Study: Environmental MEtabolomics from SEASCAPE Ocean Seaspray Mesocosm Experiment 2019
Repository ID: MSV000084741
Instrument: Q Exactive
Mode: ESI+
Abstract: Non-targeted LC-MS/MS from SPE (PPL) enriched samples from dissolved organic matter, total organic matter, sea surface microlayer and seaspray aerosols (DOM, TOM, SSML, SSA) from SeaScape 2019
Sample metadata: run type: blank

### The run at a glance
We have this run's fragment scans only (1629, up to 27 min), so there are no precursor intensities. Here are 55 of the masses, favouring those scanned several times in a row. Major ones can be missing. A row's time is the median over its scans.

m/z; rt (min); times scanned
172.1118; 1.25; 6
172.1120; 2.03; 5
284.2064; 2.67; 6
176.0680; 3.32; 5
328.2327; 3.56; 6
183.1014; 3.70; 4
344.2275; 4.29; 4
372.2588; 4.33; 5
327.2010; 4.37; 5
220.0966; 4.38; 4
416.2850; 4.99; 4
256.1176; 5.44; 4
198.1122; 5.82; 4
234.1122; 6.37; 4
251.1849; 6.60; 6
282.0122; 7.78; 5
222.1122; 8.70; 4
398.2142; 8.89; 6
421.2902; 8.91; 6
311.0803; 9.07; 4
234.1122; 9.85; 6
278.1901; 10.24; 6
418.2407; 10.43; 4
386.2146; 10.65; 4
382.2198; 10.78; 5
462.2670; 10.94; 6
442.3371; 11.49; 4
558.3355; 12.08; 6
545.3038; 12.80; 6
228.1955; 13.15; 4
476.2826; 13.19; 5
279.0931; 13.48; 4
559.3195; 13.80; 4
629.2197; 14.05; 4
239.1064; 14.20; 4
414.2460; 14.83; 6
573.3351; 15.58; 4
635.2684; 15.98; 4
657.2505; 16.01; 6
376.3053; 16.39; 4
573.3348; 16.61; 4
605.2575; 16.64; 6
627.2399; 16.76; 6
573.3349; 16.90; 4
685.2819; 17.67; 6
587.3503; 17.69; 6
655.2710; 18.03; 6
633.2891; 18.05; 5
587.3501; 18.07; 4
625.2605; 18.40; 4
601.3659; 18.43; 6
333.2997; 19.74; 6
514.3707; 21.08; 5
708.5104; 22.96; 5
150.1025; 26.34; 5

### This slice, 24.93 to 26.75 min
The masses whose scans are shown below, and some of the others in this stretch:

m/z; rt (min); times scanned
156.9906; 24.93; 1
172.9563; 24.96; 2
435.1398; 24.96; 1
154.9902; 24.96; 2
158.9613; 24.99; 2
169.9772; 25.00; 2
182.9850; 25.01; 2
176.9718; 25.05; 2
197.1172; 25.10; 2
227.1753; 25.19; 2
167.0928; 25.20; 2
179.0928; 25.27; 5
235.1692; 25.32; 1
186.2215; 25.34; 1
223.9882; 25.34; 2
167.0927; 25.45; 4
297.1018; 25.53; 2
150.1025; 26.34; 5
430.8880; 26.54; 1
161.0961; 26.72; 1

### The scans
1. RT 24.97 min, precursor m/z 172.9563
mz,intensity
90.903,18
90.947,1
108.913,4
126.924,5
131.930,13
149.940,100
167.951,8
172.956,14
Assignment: Likely inorganic or metal-containing ion.

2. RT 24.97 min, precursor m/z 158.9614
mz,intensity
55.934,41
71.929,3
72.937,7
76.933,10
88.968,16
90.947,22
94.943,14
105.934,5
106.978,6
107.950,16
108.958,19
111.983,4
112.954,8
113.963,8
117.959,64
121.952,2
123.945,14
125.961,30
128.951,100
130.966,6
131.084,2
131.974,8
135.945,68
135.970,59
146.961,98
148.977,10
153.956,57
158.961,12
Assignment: Likely salt cluster ion.

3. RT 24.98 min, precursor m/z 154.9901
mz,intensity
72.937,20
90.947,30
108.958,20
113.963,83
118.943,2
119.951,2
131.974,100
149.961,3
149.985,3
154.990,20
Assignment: Likely inorganic or metal-containing ion.

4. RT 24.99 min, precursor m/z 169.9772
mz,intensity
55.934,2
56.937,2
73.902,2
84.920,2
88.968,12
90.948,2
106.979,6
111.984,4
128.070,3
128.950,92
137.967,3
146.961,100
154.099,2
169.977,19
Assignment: Likely inorganic or metal-containing ion.

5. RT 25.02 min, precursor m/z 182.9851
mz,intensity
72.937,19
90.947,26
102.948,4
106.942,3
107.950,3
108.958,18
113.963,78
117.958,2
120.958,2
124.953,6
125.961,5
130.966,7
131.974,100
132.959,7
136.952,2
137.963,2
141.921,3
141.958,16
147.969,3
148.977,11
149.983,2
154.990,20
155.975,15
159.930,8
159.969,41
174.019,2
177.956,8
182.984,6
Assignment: Likely inorganic or metal-containing ion.

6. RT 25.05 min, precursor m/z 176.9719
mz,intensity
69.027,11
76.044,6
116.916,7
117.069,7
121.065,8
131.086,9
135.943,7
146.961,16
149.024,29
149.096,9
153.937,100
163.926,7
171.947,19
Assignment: Likely inorganic or metal-containing ion. This scan alone may not settle the call.

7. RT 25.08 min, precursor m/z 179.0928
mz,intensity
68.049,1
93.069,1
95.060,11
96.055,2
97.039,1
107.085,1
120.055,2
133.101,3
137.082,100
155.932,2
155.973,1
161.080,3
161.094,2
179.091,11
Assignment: Likely formula C8H10N4O ([M+H]+, ion C8H11N4O+).
Assigned peaks:
- m/z 95.060 C5H7N2+ loss of C3H4N2O
- m/z 137.082 C6H9N4+ loss of C2H2O
- m/z 179.091 C8H11N4O+ precursor

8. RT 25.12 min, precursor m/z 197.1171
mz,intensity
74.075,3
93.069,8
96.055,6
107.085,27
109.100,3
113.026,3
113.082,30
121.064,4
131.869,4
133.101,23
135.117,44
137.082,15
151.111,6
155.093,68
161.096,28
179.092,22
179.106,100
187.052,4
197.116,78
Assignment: Likely Loliolide, CC1(C)CC(O)CC2(C)OC(=O)C=C12 (C11H16O3, [M+H]+).
Ranked candidates for C11H16O3 [M+H]+:
- Loliolide, CC1(C)CC(O)CC2(C)OC(=O)C=C12: 0.78
- something else: 0.22
Assigned peaks:
- m/z 93.069 C7H9+
- m/z 107.085 C8H11+ loss of C3H6O3
- m/z 133.101 C10H13+ loss of CH2O2 + H2O
- m/z 135.117 C10H15+ loss of CH2O3
- m/z 151.111 C10H15O+ loss of CH2O2
- m/z 161.096 C11H13O+ loss of 2 H2O
- m/z 179.106 C11H15O2+ loss of H2O
- m/z 197.116 C11H17O3+ precursor

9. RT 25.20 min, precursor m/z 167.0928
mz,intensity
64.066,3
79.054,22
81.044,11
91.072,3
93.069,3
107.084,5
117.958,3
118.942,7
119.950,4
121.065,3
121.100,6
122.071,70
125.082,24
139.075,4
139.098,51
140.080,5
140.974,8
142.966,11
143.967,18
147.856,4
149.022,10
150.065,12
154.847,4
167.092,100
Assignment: Likely formula C7H10N4O ([M+H]+, ion C7H11N4O+). Likely class: Diazines.
Ranked candidates for C7H10N4O [M+H]+:
- 4-amino-5-formamidomethyl-2-methylpyrimidine, Cc1ncc(CNC=O)c(N)n1: 0.36
- something else: 0.64
Assigned peaks:
- m/z 81.044 C4H5N2+ loss of C3H6N2O
- m/z 122.071 C6H8N3+ loss of CH3NO
- m/z 125.082 C5H9N4+ loss of C2H2O
- m/z 139.098 C6H11N4+ loss of CO
- m/z 150.065 C7H8N3O+ loss of NH3
- m/z 167.092 C7H11N4O+ precursor

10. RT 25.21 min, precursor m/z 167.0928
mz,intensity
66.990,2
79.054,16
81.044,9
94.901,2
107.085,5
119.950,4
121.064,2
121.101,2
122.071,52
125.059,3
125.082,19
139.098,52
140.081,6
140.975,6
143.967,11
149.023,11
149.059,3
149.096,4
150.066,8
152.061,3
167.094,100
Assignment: Losses from the precursor: NH3 to 150.066, CO to 139.098, C2H2O to 125.082, CH3NO to 122.071. Formula candidates: C7H11N4O+, score 0.89. Assuming C7H11N4O+: fragments: 150.066 C7H8N3O+, 140.081 C6H10N3O+, 139.098 C6H11N4+, 125.082 C5H9N4+, 122.071 C6H8N3+, 81.044 C4H5N2+. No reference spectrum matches.

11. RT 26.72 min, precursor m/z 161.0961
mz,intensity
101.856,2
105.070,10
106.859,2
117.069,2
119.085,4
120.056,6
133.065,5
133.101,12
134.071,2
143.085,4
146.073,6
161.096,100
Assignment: Ion formula C11H13O+; adduct and structure open. May be an in-source fragment.
Assigned peaks:
- m/z 105.070 C8H9+ loss of C3H4O
- m/z 117.069 C9H9+ loss of C2H4O
- m/z 119.085 C9H11+ loss of C2H2O
- m/z 133.065 C9H9O+ loss of C2H4
- m/z 133.101 C10H13+ loss of CO
- m/z 134.071 C9H10O+•
- m/z 143.085 C11H11+ loss of H2O
- m/z 146.073 C10H10O+•
- m/z 161.096 C11H13O+ precursor

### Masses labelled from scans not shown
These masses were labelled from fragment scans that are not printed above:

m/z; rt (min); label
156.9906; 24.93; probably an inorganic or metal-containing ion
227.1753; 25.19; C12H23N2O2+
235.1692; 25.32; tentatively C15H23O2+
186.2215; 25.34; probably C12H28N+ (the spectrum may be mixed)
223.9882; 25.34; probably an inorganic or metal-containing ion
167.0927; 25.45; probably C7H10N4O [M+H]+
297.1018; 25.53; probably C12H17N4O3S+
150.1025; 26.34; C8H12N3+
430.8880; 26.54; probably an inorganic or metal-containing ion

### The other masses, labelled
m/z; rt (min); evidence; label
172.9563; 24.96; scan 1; probably an inorganic or metal-containing ion
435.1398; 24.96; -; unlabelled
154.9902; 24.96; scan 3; probably an inorganic or metal-containing ion
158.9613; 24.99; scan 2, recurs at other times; probably a salt cluster ion (perhaps background, or a peak's tail)
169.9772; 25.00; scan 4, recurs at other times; probably an inorganic or metal-containing ion (perhaps background, or a peak's tail)
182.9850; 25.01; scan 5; probably an inorganic or metal-containing ion
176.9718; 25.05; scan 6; probably an inorganic or metal-containing ion
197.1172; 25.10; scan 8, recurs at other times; likely Loliolide, C11H16O3 [M+H]+ (perhaps background, or a peak's tail)
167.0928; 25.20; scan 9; probably C7H10N4O [M+H]+
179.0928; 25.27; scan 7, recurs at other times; probably C8H10N4O [M+H]+ (perhaps background, or a peak's tail)
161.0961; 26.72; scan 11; C11H13O+